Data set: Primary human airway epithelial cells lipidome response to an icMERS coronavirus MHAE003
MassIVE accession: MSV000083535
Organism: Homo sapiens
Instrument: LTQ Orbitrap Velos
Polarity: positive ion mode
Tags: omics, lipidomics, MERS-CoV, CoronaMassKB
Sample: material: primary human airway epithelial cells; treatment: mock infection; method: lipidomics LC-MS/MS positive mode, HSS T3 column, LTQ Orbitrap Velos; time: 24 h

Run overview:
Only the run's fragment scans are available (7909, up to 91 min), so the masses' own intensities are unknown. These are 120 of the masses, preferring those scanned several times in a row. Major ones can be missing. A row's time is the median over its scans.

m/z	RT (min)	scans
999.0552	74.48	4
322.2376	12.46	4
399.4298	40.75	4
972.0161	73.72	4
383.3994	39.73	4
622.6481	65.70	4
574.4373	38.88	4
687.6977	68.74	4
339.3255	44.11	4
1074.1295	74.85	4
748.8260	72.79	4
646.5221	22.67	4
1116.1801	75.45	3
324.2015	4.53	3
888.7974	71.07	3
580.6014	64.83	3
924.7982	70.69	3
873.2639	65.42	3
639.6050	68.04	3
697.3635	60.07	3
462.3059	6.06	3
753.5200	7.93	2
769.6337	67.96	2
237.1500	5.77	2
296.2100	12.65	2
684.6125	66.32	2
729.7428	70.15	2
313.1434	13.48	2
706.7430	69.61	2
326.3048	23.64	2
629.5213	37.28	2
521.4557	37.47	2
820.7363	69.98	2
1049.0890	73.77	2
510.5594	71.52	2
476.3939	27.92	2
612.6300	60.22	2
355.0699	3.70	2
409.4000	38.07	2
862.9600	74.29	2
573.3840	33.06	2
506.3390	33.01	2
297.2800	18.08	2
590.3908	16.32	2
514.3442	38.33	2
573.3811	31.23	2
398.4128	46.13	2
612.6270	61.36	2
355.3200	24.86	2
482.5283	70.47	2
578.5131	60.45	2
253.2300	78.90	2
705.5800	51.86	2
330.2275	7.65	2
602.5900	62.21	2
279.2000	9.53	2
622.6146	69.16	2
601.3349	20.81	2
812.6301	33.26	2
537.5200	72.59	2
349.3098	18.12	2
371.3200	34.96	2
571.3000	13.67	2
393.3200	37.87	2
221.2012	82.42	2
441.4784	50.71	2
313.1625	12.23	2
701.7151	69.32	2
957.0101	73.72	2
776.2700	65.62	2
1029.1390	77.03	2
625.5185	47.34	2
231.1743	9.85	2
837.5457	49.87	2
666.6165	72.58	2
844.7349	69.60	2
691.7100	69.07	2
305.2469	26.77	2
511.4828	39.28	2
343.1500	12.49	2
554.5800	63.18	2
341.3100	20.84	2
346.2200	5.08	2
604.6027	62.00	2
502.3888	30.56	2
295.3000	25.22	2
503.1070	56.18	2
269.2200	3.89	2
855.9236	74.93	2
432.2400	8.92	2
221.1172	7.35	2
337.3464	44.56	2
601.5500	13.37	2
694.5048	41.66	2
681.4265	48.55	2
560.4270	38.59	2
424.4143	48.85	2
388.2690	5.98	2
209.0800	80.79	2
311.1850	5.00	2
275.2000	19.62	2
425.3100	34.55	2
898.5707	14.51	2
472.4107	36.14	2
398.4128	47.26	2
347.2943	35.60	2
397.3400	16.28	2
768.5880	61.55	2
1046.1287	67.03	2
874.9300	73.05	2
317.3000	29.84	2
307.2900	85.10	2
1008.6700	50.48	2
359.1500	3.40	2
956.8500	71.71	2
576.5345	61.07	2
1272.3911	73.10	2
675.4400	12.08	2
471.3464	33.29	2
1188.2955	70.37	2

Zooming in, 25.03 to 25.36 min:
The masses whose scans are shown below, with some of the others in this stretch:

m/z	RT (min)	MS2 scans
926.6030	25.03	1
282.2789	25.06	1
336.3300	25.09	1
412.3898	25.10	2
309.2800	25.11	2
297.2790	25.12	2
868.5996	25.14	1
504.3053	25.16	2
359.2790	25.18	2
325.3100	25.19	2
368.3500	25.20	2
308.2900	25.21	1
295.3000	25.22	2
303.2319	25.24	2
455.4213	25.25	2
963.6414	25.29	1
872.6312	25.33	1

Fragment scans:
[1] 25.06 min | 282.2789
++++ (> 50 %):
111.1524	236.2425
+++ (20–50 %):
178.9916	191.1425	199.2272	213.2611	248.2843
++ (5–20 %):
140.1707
Ion formula C18H36NO+; adduct and structure open. Some main peaks are unassigned, so the spectrum may be mixed.

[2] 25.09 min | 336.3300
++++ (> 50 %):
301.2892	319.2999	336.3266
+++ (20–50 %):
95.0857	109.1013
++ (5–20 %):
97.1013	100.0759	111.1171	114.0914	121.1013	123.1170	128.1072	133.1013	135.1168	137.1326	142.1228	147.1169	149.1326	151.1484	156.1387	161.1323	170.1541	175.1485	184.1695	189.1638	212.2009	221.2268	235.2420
By mass alone: 135.1168 C10H15+, 133.1013 C10H13+, 123.1170 C9H15+, 121.1013 C9H13+, 111.1171 C8H15+, 109.1013 C8H13+, 97.1013 C7H13+, 95.0857 C7H11+.

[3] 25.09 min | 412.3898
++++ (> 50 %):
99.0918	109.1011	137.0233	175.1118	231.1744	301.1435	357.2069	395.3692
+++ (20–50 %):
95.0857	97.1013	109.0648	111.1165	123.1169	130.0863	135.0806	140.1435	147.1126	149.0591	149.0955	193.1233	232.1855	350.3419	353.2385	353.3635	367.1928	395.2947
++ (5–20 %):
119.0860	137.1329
By mass alone: 147.1126 C6H15N2O2+, 140.1435 C9H18N+, 137.1329 C10H17+, 123.1169 C9H15+, 119.0860 C9H11+, 111.1165 C8H15+, 109.1011 C8H13+, 99.0918 C5H11N2+, 97.1013 C7H13+, 95.0857 C7H11+.

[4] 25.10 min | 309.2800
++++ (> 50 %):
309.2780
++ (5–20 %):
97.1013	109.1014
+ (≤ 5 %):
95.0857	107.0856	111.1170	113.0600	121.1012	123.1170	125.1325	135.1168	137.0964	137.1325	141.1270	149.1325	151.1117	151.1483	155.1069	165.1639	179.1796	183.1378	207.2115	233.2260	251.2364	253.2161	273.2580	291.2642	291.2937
Ion formula C20H37O2+; adduct and structure open.
Annotated peaks:
  95.0857 = C7H11+
  97.1013 = C7H13+
  107.0856 = C8H11+
  109.1014 = C8H13+
  111.1170 = C8H15+
  113.0600 = C6H9O2+
  121.1012 = C9H13+
  123.1170 = C9H15+
  125.1325 = C9H17+
  135.1168 = C10H15+
  137.0964 = C9H13O+
  137.1325 = C10H17+
  141.1270 = C9H17O+
  149.1325 = C11H17+
  151.1117 = C10H15O+
  151.1483 = C11H19+
  155.1069 = C9H15O2+
  165.1639 = C12H21+
  179.1796 = C13H23+
  183.1378 = C11H19O2+
  207.2115 = C15H27+
  233.2260 = C17H29+ loss of C3H8O2
  251.2364 = C17H31O+ loss of C3H6O
  253.2161 = C16H29O2+ loss of C4H8
  273.2580 = C20H33+ loss of 2 H2O
  309.2780 = C20H37O2+ precursor

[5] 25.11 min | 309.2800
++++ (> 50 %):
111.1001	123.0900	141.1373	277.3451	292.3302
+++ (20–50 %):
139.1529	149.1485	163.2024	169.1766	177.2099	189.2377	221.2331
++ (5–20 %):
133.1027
Tentative composition C20H37O2+. This scan alone may not settle the call. Some main peaks are unassigned, so the spectrum may be mixed.

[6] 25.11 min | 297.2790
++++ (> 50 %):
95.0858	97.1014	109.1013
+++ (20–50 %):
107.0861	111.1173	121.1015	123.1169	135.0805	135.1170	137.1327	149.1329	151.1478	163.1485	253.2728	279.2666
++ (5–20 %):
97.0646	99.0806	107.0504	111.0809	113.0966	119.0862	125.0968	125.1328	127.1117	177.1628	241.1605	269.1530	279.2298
Ion C19H37O2+, likely [M+H]+ of C19H36O2; structure open.
Annotated peaks:
  95.0858 = C7H11+
  97.0646 = C6H9O+
  97.1014 = C7H13+
  99.0806 = C6H11O+
  107.0861 = C8H11+
  109.1013 = C8H13+
  111.0809 = C7H11O+
  111.1173 = C8H15+
  113.0966 = C7H13O+
  119.0862 = C9H11+
  121.1015 = C9H13+
  123.1169 = C9H15+
  125.0968 = C8H13O+
  125.1328 = C9H17+
  127.1117 = C8H15O+
  135.1170 = C10H15+
  137.1327 = C10H17+
  149.1329 = C11H17+
  151.1478 = C11H19+
  163.1485 = C12H19+
  279.2666 = C19H35O+ loss of H2O

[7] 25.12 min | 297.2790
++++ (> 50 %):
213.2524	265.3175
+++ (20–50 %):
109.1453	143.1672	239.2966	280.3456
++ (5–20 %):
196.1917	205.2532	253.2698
Ion formula C19H37O2+; adduct and structure open. This scan alone may not settle the call. Some main peaks are unassigned, so the spectrum may be mixed.

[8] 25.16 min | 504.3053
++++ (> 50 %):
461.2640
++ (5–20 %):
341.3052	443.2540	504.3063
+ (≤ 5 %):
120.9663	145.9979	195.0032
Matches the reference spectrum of LPE 18:0: C23H48NO7P, ion [M+Na]+.
Annotated peaks:
  145.9979 = C2H6NNaO3P+
  195.0032 = C3H9NaO6P+
  341.3052 = C21H41O3+
  443.2540 = C21H41NaO6P+ loss of C2H7NO
  461.2640 = C21H43NaO7P+ loss of C2H5N
  504.3063 = C23H48NNaO7P+ precursor

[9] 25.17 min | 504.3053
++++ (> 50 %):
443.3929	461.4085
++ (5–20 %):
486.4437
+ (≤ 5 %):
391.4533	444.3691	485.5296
Ion formula C23H48NNaO7P+; adduct and structure open. This scan alone may not settle the call. Some main peaks are unassigned, so the spectrum may be mixed.

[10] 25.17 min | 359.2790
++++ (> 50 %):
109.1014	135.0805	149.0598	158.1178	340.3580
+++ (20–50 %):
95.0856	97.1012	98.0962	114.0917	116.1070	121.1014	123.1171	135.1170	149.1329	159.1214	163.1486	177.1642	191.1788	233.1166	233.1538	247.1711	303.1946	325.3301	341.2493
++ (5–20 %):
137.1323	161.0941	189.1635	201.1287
By mass alone: 163.1486 C12H19+, 149.1329 C11H17+, 137.1323 C10H17+, 135.1170 C10H15+, 123.1171 C9H15+, 121.1014 C9H13+, 109.1014 C8H13+, 98.0962 C6H12N+, 97.1012 C7H13+, 95.0856 C7H11+.

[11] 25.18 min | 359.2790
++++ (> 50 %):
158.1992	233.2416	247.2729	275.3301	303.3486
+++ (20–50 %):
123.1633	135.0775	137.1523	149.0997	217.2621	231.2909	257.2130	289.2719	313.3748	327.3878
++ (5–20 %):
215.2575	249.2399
Tentative composition C20H39O5+. Another ion of the same compound would help confirm this. Some main peaks are unassigned, so the spectrum may be mixed.

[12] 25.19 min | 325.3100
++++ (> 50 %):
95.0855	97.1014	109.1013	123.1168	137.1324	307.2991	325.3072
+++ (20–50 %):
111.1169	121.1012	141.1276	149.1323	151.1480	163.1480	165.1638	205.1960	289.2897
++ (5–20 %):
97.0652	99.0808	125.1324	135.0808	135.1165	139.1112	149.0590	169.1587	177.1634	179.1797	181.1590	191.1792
Ion C21H41O2+, likely [M+H]+ of C21H40O2; structure open.
Annotated peaks:
  95.0855 = C7H11+
  97.0652 = C6H9O+
  97.1014 = C7H13+
  99.0808 = C6H11O+
  109.1013 = C8H13+
  111.1169 = C8H15+
  121.1012 = C9H13+
  123.1168 = C9H15+
  125.1324 = C9H17+
  135.1165 = C10H15+
  137.1324 = C10H17+
  139.1112 = C9H15O+
  141.1276 = C9H17O+
  149.1323 = C11H17+
  151.1480 = C11H19+
  163.1480 = C12H19+
  165.1638 = C12H21+
  169.1587 = C11H21O+
  177.1634 = C13H21+
  179.1797 = C13H23+
  181.1590 = C12H21O+
  289.2897 = C21H37+ loss of 2 H2O
  307.2991 = C21H39O+ loss of H2O
  325.3072 = C21H41O2+ precursor

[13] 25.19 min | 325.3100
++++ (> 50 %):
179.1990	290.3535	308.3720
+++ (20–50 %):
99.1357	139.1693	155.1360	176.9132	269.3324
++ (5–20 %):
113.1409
Ion formula C21H41O2+; adduct and structure open. This scan alone may not settle the call. Some main peaks are unassigned, so the spectrum may be mixed.

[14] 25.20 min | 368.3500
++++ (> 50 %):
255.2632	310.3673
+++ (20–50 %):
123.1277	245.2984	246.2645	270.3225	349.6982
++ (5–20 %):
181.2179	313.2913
Tentative composition C23H46NO2+. This scan alone may not settle the call. Some main peaks are unassigned, so the spectrum may be mixed.

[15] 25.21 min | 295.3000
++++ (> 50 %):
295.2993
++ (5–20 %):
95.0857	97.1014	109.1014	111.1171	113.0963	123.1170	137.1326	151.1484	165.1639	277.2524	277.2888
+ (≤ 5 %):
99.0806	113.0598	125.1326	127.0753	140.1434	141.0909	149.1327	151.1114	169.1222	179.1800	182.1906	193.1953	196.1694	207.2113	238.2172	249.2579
Tentative composition C20H39O+.
Annotated peaks:
  95.0857 = C7H11+
  97.1014 = C7H13+
  99.0806 = C6H11O+
  109.1014 = C8H13+
  111.1171 = C8H15+
  113.0963 = C7H13O+
  123.1170 = C9H15+
  125.1326 = C9H17+
  137.1326 = C10H17+
  149.1327 = C11H17+
  151.1484 = C11H19+
  165.1639 = C12H21+
  179.1800 = C13H23+
  193.1953 = C14H25+
  207.2113 = C15H27+ loss of C5H12O
  249.2579 = C18H33+ loss of C2H6O
  277.2888 = C20H37+ loss of H2O
  295.2993 = C20H39O+ precursor

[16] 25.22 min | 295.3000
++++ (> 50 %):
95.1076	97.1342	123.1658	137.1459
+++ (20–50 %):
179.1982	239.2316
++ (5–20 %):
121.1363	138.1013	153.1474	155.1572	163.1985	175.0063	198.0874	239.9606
Tentative composition C20H39O+. This scan alone may not settle the call. Some main peaks are unassigned, so the spectrum may be mixed.

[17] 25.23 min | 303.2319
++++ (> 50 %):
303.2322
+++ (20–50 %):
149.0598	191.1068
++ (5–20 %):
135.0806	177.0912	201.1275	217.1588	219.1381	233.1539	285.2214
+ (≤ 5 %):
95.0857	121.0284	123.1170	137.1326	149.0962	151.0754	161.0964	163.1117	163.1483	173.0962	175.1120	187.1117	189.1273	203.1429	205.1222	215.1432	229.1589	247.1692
Ion formula C20H31O2+; adduct and structure open.
Annotated peaks:
  95.0857 = C7H11+
  123.1170 = C9H15+
  135.0806 = C9H11O+
  149.0598 = C9H9O2+
  149.0962 = C10H13O+
  151.0754 = C9H11O2+
  163.1483 = C12H19+
  173.0962 = C12H13O+
  175.1120 = C12H15O+
  177.0912 = C11H13O2+
  187.1117 = C13H15O+
  189.1273 = C13H17O+
  191.1068 = C12H15O2+
  201.1275 = C14H17O+
  203.1429 = C14H19O+
  205.1222 = C13H17O2+ loss of C7H14
  215.1432 = C15H19O+ loss of C5H12O
  217.1588 = C15H21O+ loss of C5H10O
  219.1381 = C14H19O2+ loss of C6H12
  229.1589 = C16H21O+ loss of C4H10O
  233.1539 = C15H21O2+ loss of C5H10
  285.2214 = C20H29O+ loss of H2O
  303.2322 = C20H31O2+ precursor

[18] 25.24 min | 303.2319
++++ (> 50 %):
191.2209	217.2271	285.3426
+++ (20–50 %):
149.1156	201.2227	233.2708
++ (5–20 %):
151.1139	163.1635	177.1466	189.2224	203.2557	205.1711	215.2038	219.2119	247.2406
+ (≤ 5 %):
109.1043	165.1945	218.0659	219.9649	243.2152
Ion formula C20H31O2+; adduct and structure open. This scan alone may not settle the call. Some main peaks are unassigned, so the spectrum may be mixed.

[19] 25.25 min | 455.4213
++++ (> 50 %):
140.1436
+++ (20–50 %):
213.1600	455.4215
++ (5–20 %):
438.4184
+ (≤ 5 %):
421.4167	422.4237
Formula candidates: C27H55N2O3+, score 0.24. By mass alone: 140.1436 C9H18N+.

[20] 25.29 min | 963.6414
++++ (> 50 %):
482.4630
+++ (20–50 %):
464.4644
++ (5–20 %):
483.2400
Tentatively the lipid LPE 18:0 (C23H48NO7P, [2M+H]+). Another ion of the same compound would help confirm this.

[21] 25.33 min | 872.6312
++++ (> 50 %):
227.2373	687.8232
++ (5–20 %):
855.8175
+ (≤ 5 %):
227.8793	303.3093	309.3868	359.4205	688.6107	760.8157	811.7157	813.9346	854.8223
Tentative composition C44H90NO15+. This scan alone may not settle the call. Some main peaks are unassigned, so the spectrum may be mixed.

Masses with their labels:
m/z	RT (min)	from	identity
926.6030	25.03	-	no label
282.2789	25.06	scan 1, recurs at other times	probably C18H36NO+ (the spectrum may be mixed) (perhaps background, or a peak's tail)
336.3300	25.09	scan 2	no label
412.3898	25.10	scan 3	no label
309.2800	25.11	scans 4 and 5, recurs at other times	C20H37O2+ (perhaps background, or a peak's tail)
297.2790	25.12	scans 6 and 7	probably C19H36O2 [M+H]+
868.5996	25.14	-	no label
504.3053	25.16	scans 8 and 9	putatively LPE 18:0, C23H48NO7P [M+Na]+
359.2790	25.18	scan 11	tentatively C20H39O5+ (the spectrum may be mixed)
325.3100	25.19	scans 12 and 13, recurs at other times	probably C21H40O2 [M+H]+ (perhaps background, or a peak's tail)
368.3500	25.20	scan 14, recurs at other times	tentatively C23H46NO2+ (the spectrum may be mixed) (perhaps background, or a peak's tail)
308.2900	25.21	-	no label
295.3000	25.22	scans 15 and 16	tentatively C20H39O+
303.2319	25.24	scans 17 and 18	C20H31O2+
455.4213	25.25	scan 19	no label
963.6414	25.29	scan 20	tentatively LPE 18:0, C23H48NO7P [2M+H]+
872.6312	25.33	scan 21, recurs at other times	tentatively C44H90NO15+ (the spectrum may be mixed) (perhaps background, or a peak's tail)